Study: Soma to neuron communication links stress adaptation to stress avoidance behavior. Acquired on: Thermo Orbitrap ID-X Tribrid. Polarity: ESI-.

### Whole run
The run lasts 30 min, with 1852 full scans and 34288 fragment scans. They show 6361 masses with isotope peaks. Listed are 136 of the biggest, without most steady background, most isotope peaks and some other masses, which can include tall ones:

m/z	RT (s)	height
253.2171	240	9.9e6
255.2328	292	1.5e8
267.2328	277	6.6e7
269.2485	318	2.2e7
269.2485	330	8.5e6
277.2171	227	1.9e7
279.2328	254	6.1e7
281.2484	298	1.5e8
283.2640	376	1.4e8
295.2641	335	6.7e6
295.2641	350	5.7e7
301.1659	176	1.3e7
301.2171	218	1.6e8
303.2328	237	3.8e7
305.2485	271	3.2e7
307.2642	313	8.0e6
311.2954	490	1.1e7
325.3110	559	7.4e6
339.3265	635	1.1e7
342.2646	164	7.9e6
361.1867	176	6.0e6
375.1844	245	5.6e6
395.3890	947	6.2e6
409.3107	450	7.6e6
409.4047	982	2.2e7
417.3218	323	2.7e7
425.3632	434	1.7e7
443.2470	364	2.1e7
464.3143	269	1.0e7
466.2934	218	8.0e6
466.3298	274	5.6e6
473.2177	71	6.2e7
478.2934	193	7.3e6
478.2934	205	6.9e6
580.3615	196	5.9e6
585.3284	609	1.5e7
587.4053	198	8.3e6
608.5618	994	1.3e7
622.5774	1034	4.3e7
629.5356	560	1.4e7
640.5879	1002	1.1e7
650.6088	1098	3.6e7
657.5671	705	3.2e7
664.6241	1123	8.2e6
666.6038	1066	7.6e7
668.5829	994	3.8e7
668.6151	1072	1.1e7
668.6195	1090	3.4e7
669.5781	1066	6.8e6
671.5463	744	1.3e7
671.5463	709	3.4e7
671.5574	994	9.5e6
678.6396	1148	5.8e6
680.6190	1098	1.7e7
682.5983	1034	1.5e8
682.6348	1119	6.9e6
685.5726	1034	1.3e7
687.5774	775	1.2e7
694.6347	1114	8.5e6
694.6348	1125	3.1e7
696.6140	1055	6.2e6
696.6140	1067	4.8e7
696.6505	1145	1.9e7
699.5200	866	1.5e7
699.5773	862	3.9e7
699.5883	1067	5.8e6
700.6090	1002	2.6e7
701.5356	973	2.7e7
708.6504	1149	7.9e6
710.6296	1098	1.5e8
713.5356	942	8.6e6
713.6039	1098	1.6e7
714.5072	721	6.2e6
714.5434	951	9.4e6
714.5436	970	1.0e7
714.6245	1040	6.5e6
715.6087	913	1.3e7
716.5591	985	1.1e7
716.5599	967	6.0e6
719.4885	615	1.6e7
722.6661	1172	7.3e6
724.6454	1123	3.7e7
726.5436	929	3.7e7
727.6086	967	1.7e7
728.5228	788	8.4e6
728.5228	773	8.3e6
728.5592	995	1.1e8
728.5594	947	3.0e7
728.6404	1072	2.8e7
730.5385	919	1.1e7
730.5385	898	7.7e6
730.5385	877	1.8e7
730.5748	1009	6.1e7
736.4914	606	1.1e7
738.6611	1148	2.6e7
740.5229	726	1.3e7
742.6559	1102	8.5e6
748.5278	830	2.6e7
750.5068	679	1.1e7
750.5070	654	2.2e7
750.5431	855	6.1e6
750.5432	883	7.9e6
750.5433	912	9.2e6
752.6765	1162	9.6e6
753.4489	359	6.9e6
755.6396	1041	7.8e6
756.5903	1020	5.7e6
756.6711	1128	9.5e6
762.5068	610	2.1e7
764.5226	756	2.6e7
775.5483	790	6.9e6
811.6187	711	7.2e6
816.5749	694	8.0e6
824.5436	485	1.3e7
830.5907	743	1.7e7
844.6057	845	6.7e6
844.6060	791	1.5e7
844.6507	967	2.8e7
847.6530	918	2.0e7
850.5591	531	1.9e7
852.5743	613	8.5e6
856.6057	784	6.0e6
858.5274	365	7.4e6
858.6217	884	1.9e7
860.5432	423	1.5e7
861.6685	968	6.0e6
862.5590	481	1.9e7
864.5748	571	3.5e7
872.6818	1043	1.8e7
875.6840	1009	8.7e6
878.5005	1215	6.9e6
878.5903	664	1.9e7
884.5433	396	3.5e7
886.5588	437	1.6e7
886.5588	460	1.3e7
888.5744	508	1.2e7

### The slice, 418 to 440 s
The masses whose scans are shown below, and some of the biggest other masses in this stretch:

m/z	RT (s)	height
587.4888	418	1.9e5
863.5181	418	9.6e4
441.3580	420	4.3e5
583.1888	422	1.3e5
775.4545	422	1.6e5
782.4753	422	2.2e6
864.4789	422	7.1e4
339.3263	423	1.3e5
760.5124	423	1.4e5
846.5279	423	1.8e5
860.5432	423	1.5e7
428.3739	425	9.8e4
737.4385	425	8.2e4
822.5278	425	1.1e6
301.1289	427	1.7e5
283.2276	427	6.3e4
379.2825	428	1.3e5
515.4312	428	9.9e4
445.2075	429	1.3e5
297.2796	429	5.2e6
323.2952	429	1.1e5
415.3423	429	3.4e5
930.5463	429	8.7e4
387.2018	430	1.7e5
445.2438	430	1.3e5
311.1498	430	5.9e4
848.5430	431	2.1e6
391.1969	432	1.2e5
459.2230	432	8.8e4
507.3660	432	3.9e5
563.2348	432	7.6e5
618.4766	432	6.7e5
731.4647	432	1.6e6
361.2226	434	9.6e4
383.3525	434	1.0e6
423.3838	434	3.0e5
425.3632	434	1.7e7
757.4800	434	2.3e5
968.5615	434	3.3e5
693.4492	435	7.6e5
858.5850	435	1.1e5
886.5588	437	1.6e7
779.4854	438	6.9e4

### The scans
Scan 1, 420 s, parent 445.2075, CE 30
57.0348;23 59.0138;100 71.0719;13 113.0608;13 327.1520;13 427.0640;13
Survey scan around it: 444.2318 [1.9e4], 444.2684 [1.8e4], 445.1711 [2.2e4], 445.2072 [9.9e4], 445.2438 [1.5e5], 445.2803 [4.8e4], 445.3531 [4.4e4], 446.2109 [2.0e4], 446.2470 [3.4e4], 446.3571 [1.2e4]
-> Best ion formula, uncertain: C21H33O10-. Estimated probability 0.75. The spectrum may be mixed.
Fragment ions:
- 57.0348 C3H5O-
- 59.0138 C2H3O2-
- 113.0608 C6H9O2-

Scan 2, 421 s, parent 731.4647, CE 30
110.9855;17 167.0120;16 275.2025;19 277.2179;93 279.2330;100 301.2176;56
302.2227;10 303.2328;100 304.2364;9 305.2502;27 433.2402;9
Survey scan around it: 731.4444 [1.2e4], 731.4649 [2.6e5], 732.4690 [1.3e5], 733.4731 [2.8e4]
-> C42H68O8P-; most likely C42H69O8P as [M-H]-. No structure assigned. Estimated probability 0.90. Class: Glycerophospholipids.
Fragment ions:
- 110.9855 CH4O4P-
- 167.0120 C4H8O5P-
- 275.2025 C18H27O2-
- 277.2179 C18H29O2-
- 279.2330 C18H31O2-
- 301.2176 C20H29O2-
- 303.2328 C20H31O2-
Chance of each structure for C42H69O8P [M-H]-:
- CCC=CCC=CCC=CCC=CCC=CCCCC(=O)OC(COC(=O)CCCCCCCC=CCC=CCCCCC)COP(=O)(O)OC (43%)
- CCC=CCC=CCC=CCC=CCCCCC(=O)OC(COC(=O)CCCCCCCCCC=CCC=CCC=CCC)COP(=O)(O)OC (4%)
- something else (53%)

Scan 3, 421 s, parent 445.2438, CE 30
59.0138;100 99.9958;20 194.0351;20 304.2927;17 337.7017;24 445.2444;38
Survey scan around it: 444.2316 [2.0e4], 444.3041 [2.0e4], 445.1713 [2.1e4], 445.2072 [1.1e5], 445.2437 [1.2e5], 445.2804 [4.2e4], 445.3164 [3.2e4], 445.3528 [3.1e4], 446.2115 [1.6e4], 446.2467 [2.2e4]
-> Best ion formula, uncertain: C22H37O9-. A better scan would help confirm this. Estimated probability 0.72. The spectrum may be mixed.
Fragment ions:
- 59.0138 C2H3O2-
- 445.2444 C22H37O9- (precursor)

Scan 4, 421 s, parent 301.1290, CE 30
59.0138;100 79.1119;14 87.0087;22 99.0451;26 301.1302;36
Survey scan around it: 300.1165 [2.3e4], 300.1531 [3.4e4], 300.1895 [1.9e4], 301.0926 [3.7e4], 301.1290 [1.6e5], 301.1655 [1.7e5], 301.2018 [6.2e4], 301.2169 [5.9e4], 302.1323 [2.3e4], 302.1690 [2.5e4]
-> Best ion formula, uncertain: C14H21O7-. Estimated probability 0.87. The spectrum may be mixed.
Fragment ions:
- 59.0138 C2H3O2-
- 87.0087 C3H3O3-
- 99.0451 C5H7O2-
- 301.1302 C14H21O7- (precursor)

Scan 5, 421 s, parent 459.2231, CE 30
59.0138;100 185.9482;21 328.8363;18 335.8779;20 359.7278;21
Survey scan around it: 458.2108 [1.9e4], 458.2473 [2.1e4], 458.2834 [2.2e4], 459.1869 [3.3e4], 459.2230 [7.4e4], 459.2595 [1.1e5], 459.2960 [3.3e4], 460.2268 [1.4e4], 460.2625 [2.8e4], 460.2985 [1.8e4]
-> Best ion formula, uncertain: C22H35O10-. A better scan would help confirm this. Estimated probability 0.89. The spectrum may be mixed.
Fragment ions:
- 59.0138 C2H3O2-

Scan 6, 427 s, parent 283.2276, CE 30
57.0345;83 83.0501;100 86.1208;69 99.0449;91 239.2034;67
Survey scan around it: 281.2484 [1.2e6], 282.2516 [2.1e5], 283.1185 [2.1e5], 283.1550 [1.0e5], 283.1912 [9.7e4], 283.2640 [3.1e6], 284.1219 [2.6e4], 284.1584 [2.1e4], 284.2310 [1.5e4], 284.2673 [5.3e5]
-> Composition C17H31O3-; not identified further. Estimated probability 0.94.
Fragment ions:
- 57.0345 C3H5O-
- 83.0501 C5H7O-
- 99.0449 C5H7O2-

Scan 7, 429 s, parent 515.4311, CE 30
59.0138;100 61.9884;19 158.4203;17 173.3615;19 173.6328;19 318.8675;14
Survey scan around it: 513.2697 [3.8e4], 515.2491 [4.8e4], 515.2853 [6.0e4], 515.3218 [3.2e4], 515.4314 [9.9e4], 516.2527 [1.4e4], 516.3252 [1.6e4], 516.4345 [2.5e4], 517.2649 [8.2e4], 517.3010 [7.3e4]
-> Best ion formula, uncertain: C30H59O6-. Estimated probability 0.85. The spectrum may be mixed.
Fragment ions:
- 59.0138 C2H3O2-

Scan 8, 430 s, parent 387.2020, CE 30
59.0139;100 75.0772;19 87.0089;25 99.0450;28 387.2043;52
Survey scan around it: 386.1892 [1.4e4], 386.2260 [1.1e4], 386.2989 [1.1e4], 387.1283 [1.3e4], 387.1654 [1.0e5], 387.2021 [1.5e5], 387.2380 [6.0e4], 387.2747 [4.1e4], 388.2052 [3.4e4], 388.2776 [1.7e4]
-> Composition C19H31O8-; not identified further. Estimated probability 0.99.
Fragment ions:
- 59.0139 C2H3O2-
- 87.0089 C3H3O3-
- 99.0450 C5H7O2-
- 387.2043 C19H31O8- (precursor)

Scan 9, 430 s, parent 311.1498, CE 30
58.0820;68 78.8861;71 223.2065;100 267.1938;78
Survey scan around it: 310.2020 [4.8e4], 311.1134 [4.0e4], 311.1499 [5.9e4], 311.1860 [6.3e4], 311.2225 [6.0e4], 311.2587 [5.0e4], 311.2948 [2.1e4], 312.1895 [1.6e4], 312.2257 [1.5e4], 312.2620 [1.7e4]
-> Best ion formula, uncertain: C16H23O6-. This ion alone may not settle the call. The spectrum may be mixed.

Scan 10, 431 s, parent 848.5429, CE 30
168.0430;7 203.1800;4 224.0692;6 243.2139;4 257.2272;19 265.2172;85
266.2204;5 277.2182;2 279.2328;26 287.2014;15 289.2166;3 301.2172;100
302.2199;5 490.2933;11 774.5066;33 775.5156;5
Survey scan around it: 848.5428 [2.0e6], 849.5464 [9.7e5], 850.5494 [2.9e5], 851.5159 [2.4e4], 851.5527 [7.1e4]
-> The fragments point to phosphatidylcholine: PC 17:2_20:5, C45H76NO8P, [M+CH3COO]-. Chain lengths come from the fragments; sn-positions and double-bond positions are open.
Fragment ions:
- 168.0430 C4H11NO4P-
- 224.0692 C7H15NO5P-
- 257.2272 C19H29-
- 265.2172 C17H29O2-
- 279.2328 C18H31O2-
- 287.2014 C19H27O2-
- 301.2172 C20H29O2-
- 490.2933 C24H45NO7P-
- 774.5066 C44H73NO8P-

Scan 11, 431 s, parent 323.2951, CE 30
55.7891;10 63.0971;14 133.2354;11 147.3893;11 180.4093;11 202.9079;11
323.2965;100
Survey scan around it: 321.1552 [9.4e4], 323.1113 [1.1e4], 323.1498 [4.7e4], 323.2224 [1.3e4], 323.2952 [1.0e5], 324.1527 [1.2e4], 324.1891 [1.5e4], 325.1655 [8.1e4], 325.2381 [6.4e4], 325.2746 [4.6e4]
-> Best ion formula, uncertain: C21H39O2-. This ion alone may not settle the call.

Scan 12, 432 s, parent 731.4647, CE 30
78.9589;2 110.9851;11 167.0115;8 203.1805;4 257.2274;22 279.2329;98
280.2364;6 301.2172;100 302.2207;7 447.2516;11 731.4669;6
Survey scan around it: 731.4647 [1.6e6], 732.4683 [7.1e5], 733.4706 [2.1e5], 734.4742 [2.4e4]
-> C42H68O8P-; most likely C42H69O8P as [M-H]-. No structure assigned. Estimated probability 0.99. Class: Glycerophospholipids.
Fragment ions:
- 110.9851 CH4O4P-
- 167.0115 C4H8O5P-
- 203.1805 C15H23-
- 257.2274 C19H29-
- 279.2329 C18H31O2-
- 301.2172 C20H29O2-
- 447.2516 C22H40O7P-
- 731.4669 C42H68O8P- (precursor)
Chance of each structure for C42H69O8P [M-H]-:
- CCC=CCC=CCC=CCC=CCC=CCCCC(=O)OC(COC(=O)CCCCCCCC=CCC=CCCCCC)COP(=O)(O)OC (46%)
- CCC=CCC=CCC=CCC=CCC=CCCCC(=O)OCC(COP(=O)(O)OC)OC(=O)CCCCCCCC=CCC=CCCCCC (in silico) (6%)
- something else (48%)

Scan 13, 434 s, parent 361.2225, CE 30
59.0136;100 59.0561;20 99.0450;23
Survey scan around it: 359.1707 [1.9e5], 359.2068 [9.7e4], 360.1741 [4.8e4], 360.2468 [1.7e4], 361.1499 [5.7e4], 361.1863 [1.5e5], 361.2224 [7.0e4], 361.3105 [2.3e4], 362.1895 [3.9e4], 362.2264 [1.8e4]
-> Composition C18H33O7-; not identified further. Estimated probability 0.96. The spectrum may be mixed.
Fragment ions:
- 59.0136 C2H3O2-
- 99.0450 C5H7O2-

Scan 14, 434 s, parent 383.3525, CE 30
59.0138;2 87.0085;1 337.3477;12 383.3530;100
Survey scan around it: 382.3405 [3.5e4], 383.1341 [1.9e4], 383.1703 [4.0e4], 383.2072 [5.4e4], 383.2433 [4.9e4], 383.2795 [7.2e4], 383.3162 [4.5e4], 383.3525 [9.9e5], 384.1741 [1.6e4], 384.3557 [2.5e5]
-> Composition C24H47O3-; not identified further. Estimated probability 1.00. Class: Fatty Acyls.
Fragment ions:
- 59.0138 C2H3O2-
- 87.0085 C3H3O3-
- 337.3477 C23H45O-
- 383.3530 C24H47O3- (precursor)

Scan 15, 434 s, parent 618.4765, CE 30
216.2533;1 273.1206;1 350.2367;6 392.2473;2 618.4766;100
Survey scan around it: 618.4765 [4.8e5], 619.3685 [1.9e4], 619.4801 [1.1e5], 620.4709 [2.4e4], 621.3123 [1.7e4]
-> Best ion formula, uncertain: C34H68NO6S-. Estimated probability 0.85.
Fragment ions:
- 350.2367 C17H36NO4S-
- 392.2473 C19H38NO5S-
- 618.4766 C34H68NO6S- (precursor)
Chance of each structure for C34H69NO6S [M-H]-:
- Sulfobacin A, CC(C)CCCCCCCCCCCC(O)CC(=O)NC(CS(=O)(=O)O)C(O)CCCCCCCCCCCC(C)C (30%)
- CCCCCCCCCCCCCCCC(O)C(=O)NC(CS(=O)(=O)O)C(O)CCCCCCCCCCCCCC (7%)
- something else (63%)

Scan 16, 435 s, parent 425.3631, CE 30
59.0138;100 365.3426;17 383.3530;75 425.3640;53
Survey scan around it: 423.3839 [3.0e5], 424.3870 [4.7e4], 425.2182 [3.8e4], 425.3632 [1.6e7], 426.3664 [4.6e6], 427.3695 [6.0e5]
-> Composition C26H49O4-; not identified further. Estimated probability 1.00. Class: Fatty Acyls.
Fragment ions:
- 59.0138 C2H3O2-
- 365.3426 C24H45O2-
- 383.3530 C24H47O3-
- 425.3640 C26H49O4- (precursor)

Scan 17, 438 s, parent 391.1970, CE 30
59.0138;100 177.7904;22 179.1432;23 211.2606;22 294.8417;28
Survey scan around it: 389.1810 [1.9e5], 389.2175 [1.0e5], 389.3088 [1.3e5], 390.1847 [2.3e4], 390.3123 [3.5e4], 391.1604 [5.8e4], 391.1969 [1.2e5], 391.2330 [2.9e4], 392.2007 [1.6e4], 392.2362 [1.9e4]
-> Best ion formula, uncertain: C18H31O9-. Estimated probability 0.64.
Fragment ions:
- 59.0138 C2H3O2-
- 179.1432 C12H19O-

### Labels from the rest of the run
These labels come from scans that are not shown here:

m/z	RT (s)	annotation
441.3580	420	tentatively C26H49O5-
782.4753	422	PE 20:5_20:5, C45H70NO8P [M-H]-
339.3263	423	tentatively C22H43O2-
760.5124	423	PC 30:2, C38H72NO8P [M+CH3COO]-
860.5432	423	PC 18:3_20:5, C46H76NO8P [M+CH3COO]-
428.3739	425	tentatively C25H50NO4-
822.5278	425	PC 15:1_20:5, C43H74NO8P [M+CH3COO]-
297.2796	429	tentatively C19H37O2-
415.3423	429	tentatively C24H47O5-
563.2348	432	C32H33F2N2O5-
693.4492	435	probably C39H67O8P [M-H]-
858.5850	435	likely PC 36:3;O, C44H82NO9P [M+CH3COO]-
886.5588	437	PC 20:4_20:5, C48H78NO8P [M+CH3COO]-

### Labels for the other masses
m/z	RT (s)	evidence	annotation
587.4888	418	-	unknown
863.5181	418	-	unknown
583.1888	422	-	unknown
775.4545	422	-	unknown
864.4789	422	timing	probably [M-H+CH3COONa]- of the molecule that gives 782.4753 (PE 20:5_20:5)
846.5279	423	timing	probably [M+HCOO]- of the molecule that gives 860.5432 (PC 18:3_20:5)
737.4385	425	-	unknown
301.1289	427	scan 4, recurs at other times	tentatively C14H21O7- (the spectrum may be mixed) (perhaps background, or a peak's tail)
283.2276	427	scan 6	C17H31O3-
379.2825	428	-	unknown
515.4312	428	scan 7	tentatively C30H59O6- (the spectrum may be mixed)
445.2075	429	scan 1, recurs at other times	tentatively C21H33O10- (the spectrum may be mixed) (perhaps background, or a peak's tail)
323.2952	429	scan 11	tentatively C21H39O2-
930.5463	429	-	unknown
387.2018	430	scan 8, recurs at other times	C19H31O8- (perhaps background, or a peak's tail)
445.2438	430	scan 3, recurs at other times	tentatively C22H37O9- (the spectrum may be mixed) (perhaps background, or a peak's tail)
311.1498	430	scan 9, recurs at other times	tentatively C16H23O6- (the spectrum may be mixed) (perhaps background, or a peak's tail)
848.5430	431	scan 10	PC 17:2_20:5, C45H76NO8P [M+CH3COO]-
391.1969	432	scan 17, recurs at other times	tentatively C18H31O9- (perhaps background, or a peak's tail)
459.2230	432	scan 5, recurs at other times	tentatively C22H35O10- (the spectrum may be mixed) (perhaps background, or a peak's tail)
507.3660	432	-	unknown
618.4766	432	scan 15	tentatively C34H68NO6S-
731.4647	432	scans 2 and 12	probably C42H69O8P [M-H]-
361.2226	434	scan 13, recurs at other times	C18H33O7- (the spectrum may be mixed) (perhaps background, or a peak's tail)
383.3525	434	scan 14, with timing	C24H47O3-, probably an in-source fragment of the molecule that gives 425.3632 (C26H49O4-)
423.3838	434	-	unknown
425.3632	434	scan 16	C26H49O4-
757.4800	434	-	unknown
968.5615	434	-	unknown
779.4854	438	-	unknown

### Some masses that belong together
- At 422 s, 2 masses probably come from one molecule, PE 20:5_20:5 (C45H70NO8P): 782.4753 [M-H]- and 864.4789 [M-H+CH3COONa]-.
- At 423 s, 2 masses probably come from one molecule, PC 18:3_20:5 (C46H76NO8P): 860.5432 [M+CH3COO]- and 846.5279 [M+HCOO]-.